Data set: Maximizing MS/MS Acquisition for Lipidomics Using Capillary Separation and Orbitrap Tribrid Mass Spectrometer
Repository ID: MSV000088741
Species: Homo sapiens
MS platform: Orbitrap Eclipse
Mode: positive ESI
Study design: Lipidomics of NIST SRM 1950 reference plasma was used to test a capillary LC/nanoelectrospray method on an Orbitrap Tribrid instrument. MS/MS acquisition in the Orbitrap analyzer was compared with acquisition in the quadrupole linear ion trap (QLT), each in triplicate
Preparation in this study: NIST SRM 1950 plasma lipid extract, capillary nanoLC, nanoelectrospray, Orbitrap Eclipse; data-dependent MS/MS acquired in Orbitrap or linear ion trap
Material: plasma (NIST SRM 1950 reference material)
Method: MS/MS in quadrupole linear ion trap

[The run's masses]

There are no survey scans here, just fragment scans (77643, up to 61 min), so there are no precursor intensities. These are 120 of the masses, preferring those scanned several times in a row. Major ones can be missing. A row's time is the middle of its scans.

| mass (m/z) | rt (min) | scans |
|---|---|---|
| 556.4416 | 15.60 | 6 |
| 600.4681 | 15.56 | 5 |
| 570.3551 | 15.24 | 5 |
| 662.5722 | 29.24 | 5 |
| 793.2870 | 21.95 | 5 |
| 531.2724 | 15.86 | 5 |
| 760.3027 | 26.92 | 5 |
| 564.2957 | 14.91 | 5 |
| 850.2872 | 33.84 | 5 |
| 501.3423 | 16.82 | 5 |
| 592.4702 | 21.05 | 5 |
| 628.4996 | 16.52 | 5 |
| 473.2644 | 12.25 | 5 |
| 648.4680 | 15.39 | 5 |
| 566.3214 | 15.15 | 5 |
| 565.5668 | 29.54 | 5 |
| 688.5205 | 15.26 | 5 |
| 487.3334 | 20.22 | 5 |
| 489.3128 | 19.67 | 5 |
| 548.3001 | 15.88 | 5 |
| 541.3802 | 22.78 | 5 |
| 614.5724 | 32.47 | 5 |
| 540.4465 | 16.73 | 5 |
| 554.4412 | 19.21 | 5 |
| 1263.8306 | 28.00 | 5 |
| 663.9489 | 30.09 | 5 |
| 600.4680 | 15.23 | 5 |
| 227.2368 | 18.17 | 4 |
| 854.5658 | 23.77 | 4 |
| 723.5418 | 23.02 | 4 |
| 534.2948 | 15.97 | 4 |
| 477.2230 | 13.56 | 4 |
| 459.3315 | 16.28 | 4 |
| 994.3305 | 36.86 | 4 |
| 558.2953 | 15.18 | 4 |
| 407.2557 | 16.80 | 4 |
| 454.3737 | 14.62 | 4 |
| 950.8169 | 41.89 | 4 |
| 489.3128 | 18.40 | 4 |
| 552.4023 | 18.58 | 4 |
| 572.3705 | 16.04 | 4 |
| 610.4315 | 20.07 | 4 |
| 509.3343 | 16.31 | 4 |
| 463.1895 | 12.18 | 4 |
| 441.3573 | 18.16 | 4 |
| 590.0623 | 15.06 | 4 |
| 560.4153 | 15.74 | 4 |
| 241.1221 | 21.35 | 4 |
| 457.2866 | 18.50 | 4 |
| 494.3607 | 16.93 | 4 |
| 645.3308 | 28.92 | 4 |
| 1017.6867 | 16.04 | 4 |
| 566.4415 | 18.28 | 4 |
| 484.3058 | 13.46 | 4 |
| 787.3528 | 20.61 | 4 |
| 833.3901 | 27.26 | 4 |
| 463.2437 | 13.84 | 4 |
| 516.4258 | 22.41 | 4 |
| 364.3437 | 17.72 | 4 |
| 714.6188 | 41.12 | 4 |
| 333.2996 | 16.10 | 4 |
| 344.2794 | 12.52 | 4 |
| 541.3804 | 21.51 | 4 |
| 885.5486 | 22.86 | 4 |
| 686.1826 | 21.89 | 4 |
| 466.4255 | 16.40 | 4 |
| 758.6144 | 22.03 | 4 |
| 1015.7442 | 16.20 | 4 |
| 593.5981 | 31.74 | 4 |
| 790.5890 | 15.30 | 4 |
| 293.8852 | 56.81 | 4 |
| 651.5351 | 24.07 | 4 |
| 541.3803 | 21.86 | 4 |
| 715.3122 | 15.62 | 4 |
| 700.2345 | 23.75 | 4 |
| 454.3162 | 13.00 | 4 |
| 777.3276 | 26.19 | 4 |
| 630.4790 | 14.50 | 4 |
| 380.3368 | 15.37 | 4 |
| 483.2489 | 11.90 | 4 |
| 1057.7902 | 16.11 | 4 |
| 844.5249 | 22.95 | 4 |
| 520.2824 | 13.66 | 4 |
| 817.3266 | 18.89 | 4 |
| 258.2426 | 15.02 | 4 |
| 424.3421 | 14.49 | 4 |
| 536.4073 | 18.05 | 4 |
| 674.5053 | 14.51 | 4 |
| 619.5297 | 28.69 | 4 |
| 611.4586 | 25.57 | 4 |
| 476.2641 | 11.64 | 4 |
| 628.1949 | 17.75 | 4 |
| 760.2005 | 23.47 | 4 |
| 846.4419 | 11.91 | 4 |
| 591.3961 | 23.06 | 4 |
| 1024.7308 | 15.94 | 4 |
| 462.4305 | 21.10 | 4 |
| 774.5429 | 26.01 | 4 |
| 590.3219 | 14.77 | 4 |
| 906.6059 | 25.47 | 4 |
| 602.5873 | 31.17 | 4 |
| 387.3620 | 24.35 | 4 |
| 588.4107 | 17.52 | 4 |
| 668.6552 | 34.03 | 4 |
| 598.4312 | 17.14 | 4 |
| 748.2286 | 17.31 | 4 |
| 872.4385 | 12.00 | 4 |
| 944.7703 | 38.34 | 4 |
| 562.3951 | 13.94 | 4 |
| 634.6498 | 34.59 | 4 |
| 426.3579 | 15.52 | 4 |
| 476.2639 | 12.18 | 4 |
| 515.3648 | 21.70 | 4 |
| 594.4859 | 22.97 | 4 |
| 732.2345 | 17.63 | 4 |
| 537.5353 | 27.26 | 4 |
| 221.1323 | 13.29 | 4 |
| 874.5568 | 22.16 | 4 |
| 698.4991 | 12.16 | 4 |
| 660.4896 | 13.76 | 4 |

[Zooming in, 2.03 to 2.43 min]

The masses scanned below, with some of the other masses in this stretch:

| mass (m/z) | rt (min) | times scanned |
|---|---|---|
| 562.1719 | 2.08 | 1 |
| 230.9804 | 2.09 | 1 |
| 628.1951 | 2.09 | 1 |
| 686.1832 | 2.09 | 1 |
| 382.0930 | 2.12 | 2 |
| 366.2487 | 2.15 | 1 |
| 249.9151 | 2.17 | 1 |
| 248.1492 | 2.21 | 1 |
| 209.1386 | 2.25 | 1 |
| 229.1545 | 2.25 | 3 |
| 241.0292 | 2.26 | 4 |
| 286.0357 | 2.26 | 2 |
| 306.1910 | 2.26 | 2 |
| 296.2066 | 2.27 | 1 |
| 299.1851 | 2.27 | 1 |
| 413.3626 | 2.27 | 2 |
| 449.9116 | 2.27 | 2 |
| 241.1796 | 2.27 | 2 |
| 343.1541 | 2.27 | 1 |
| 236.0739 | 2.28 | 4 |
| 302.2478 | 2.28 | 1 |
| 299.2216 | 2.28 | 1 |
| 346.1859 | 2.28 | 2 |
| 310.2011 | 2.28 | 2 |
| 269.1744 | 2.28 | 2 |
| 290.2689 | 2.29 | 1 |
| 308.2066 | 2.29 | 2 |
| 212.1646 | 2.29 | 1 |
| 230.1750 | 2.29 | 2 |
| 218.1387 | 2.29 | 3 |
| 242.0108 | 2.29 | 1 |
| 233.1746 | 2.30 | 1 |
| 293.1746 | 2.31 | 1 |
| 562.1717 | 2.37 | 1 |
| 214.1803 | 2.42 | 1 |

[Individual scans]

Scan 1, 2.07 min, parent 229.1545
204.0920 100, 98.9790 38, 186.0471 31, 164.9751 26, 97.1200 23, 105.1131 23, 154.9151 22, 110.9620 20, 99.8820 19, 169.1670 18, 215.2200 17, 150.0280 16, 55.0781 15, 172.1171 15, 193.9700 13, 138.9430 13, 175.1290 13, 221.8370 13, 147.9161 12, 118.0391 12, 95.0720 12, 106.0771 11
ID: Tentative composition C11H21N2O3+. This scan alone may not settle the call. Much of the strong signal is not assigned to this ion.

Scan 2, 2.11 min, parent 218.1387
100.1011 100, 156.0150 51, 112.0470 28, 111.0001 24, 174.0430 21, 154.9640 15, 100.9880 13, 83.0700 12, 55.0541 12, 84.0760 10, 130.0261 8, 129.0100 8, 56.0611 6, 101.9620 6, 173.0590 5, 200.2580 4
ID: Tentative composition C10H20NO4+. Much of the strong signal is not assigned to this ion.

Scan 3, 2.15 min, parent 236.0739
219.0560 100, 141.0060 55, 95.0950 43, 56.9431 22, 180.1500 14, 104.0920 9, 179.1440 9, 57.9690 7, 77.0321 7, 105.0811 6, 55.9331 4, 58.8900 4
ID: The ion is C12H14NO2S+. This scan alone may not settle the call. Much of the strong signal is not assigned to this ion.

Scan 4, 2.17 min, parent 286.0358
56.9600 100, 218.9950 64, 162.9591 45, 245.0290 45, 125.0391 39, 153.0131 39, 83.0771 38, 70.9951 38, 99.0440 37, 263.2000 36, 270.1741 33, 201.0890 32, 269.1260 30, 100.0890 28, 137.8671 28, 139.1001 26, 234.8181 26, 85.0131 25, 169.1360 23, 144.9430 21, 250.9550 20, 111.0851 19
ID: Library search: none. No confident formula.

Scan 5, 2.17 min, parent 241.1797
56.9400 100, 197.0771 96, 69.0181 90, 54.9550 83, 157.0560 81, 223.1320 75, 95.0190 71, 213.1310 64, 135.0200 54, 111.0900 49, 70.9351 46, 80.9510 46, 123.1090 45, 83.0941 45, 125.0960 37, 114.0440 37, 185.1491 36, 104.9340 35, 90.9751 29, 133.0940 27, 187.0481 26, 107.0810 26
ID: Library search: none. No confident formula.

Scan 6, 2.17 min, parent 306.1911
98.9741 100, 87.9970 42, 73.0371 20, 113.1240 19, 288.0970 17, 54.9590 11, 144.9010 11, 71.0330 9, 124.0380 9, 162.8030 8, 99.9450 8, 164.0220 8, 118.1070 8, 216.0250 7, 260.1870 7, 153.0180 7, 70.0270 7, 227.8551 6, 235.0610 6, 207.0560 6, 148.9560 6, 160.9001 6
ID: Tentative composition C14H28NO6+. This scan alone may not settle the call. Much of the strong signal is not assigned to this ion.

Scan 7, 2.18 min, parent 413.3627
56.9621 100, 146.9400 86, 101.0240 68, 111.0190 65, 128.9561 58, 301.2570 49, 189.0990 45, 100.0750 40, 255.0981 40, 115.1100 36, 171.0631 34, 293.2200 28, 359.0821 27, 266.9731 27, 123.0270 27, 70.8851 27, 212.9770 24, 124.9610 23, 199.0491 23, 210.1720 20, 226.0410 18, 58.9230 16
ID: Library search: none. No confident formula.

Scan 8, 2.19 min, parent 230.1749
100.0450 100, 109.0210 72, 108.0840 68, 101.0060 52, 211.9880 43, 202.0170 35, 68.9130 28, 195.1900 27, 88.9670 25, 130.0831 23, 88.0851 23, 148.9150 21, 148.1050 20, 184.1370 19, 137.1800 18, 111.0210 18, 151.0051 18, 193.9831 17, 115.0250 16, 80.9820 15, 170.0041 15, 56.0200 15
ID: Tentative composition C12H24NO3+. Much of the strong signal is not assigned to this ion.

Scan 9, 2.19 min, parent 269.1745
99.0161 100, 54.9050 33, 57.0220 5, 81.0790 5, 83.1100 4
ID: The ion is C15H25O4+. This scan alone may not settle the call. Much of the strong signal is not assigned to this ion.

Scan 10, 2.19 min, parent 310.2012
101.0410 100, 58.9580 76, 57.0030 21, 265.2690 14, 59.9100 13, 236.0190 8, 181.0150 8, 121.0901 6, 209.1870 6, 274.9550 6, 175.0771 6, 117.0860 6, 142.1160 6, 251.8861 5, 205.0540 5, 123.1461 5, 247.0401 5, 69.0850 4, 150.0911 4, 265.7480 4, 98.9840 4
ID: Tentative composition C17H28NO4+. Much of the strong signal is not assigned to this ion.

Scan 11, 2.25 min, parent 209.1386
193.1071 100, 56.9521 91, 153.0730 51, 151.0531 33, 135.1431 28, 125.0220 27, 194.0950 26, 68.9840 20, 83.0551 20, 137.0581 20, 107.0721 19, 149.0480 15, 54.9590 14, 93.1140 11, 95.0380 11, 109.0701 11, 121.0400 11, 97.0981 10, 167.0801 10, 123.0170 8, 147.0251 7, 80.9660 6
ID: Tentative composition C9H21O5+.

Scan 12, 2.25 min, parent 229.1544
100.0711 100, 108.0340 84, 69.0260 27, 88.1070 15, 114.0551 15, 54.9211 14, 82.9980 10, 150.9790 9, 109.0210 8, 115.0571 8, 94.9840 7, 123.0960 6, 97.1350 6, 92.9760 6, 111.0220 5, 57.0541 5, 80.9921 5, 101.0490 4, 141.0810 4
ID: Tentative composition C11H21N2O3+. This scan alone may not settle the call. Much of the strong signal is not assigned to this ion.

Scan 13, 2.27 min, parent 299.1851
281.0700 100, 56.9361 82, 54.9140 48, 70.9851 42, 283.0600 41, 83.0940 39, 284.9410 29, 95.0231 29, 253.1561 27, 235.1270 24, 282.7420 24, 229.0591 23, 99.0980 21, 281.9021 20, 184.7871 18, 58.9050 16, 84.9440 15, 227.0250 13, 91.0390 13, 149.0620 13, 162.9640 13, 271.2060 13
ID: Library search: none. No confident formula.

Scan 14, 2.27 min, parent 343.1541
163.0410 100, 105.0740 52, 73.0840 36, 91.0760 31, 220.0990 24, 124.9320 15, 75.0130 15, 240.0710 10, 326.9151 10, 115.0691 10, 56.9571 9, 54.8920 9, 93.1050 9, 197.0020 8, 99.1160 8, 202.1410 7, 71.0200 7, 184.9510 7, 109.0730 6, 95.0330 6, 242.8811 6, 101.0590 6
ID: Tentative composition C20H23O5+. Much of the strong signal is not assigned to this ion.

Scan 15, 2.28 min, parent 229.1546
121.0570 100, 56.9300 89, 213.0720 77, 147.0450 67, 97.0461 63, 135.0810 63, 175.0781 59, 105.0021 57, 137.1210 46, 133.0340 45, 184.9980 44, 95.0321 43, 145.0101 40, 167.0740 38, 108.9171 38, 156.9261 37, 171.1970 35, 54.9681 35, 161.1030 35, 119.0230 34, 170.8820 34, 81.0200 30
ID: Tentative composition C11H21N2O3+. This scan alone may not settle the call. Much of the strong signal is not assigned to this ion.

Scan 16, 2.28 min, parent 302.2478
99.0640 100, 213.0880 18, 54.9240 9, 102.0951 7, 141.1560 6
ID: Tentative composition C20H32NO+. Much of the strong signal is not assigned to this ion.

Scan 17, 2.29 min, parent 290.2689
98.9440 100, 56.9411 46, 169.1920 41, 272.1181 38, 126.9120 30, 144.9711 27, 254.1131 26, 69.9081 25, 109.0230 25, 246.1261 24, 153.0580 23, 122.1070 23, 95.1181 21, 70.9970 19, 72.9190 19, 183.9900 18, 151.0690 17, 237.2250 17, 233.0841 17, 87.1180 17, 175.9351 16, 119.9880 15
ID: Tentative composition C16H36NO3+. Much of the strong signal is not assigned to this ion.

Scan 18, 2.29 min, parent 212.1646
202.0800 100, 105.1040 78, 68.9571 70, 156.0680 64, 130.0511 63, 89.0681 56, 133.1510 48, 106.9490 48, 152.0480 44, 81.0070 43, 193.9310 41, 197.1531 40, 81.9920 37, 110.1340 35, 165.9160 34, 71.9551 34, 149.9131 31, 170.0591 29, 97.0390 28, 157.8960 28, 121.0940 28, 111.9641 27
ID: Tentative composition C12H22NO2+.

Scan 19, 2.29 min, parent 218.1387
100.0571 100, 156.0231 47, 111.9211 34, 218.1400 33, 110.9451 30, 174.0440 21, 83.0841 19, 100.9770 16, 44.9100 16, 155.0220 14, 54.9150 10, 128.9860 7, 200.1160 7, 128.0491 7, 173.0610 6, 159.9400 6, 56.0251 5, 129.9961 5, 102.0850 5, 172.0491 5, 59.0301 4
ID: Tentative composition C10H20NO4+. Much of the strong signal is not assigned to this ion.

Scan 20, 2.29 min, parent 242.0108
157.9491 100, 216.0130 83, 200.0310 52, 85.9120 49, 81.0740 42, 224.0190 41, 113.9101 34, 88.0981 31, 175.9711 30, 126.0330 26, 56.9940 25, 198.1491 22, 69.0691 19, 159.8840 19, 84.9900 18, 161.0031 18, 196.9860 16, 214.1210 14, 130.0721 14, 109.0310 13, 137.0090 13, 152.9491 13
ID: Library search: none. No confident formula.

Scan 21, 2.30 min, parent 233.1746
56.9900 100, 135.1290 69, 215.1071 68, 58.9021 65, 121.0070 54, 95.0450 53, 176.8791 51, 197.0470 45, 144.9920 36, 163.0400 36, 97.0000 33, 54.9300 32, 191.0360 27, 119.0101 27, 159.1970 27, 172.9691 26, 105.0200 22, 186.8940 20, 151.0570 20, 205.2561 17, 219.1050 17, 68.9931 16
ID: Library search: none. No confident formula.

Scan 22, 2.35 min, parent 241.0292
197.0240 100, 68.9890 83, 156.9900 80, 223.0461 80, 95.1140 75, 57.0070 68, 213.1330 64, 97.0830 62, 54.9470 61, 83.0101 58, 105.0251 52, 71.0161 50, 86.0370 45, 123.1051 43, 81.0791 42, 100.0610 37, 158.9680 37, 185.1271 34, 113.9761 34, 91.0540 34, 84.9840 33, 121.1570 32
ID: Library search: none. No confident formula.

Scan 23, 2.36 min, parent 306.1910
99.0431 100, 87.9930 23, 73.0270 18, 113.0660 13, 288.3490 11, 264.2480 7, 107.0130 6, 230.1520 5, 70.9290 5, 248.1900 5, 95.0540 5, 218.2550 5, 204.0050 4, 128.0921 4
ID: Tentative composition C14H28NO6+. Confidence 0.85.
Peak assignments: 99.0431: C5H7O2+

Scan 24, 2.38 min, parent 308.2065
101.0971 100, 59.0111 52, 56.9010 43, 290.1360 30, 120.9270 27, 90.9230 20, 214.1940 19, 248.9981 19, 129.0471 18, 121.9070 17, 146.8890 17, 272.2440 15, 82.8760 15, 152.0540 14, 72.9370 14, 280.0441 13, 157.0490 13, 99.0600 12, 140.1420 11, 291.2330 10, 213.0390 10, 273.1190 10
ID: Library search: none. No confident formula.

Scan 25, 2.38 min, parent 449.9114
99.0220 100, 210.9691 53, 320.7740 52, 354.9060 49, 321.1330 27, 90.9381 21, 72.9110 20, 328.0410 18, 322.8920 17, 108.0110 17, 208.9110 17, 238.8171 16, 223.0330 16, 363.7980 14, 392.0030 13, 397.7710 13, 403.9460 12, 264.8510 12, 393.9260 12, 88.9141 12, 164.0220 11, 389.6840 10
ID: Reads as inorganic or metal-containing ion. Confidence 0.65.

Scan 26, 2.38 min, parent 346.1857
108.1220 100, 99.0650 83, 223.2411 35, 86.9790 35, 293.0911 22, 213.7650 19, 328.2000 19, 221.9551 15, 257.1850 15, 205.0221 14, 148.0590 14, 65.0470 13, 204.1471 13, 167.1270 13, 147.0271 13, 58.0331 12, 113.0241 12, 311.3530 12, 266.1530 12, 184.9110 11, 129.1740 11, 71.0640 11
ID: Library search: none. No confident formula.

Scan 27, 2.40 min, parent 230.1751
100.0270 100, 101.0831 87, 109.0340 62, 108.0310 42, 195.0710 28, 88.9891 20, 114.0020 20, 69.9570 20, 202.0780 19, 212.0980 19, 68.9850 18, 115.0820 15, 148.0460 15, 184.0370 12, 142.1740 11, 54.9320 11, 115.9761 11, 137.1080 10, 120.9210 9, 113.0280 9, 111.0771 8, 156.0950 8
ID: Tentative composition C12H24NO3+. Much of the strong signal is not assigned to this ion.

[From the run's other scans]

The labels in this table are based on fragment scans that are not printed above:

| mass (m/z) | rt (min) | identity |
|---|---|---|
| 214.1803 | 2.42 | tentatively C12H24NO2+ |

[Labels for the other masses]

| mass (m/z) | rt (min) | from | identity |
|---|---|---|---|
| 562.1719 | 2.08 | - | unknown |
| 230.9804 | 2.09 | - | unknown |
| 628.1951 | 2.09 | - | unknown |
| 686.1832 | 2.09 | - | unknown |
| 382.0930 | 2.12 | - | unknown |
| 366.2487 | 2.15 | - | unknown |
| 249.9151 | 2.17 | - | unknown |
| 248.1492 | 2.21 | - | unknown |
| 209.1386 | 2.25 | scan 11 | tentatively C9H21O5+ |
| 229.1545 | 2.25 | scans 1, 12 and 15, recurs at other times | tentatively C11H21N2O3+ (the spectrum may be mixed) (perhaps background, or a peak's tail) |
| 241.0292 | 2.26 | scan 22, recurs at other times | unknown (perhaps background, or a peak's tail) |
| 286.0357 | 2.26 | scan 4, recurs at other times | unknown (perhaps background, or a peak's tail) |
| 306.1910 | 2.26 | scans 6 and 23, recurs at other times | tentatively C14H28NO6+ (the spectrum may be mixed) (perhaps background, or a peak's tail) |
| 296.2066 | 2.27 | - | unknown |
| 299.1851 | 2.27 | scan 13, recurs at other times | unknown (perhaps background, or a peak's tail) |
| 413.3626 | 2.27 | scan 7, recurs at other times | unknown (perhaps background, or a peak's tail) |
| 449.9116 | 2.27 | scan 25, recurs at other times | probably an inorganic or metal-containing ion (perhaps background, or a peak's tail) |
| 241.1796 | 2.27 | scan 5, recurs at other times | unknown (perhaps background, or a peak's tail) |
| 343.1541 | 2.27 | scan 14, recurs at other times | tentatively C20H23O5+ (the spectrum may be mixed) (perhaps background, or a peak's tail) |
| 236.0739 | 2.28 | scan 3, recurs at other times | probably C12H14NO2S+ (the spectrum may be mixed) (perhaps background, or a peak's tail) |
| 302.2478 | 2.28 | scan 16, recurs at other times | tentatively C20H32NO+ (the spectrum may be mixed) (perhaps background, or a peak's tail) |
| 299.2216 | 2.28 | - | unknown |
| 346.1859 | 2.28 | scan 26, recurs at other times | unknown (perhaps background, or a peak's tail) |
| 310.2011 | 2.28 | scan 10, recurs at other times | tentatively C17H28NO4+ (the spectrum may be mixed) (perhaps background, or a peak's tail) |
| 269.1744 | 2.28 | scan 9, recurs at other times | probably C15H25O4+ (the spectrum may be mixed) (perhaps background, or a peak's tail) |
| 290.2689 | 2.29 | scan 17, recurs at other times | tentatively C16H36NO3+ (the spectrum may be mixed) (perhaps background, or a peak's tail) |
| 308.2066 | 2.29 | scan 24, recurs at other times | unknown (perhaps background, or a peak's tail) |
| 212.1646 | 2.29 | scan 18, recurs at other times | tentatively C12H22NO2+ (perhaps background, or a peak's tail) |
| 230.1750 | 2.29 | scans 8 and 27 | tentatively C12H24NO3+ (the spectrum may be mixed) |
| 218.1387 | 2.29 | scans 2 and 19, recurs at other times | tentatively C10H20NO4+ (the spectrum may be mixed) (perhaps background, or a peak's tail) |
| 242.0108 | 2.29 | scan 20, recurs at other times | unknown (perhaps background, or a peak's tail) |
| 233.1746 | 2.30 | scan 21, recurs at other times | unknown (perhaps background, or a peak's tail) |
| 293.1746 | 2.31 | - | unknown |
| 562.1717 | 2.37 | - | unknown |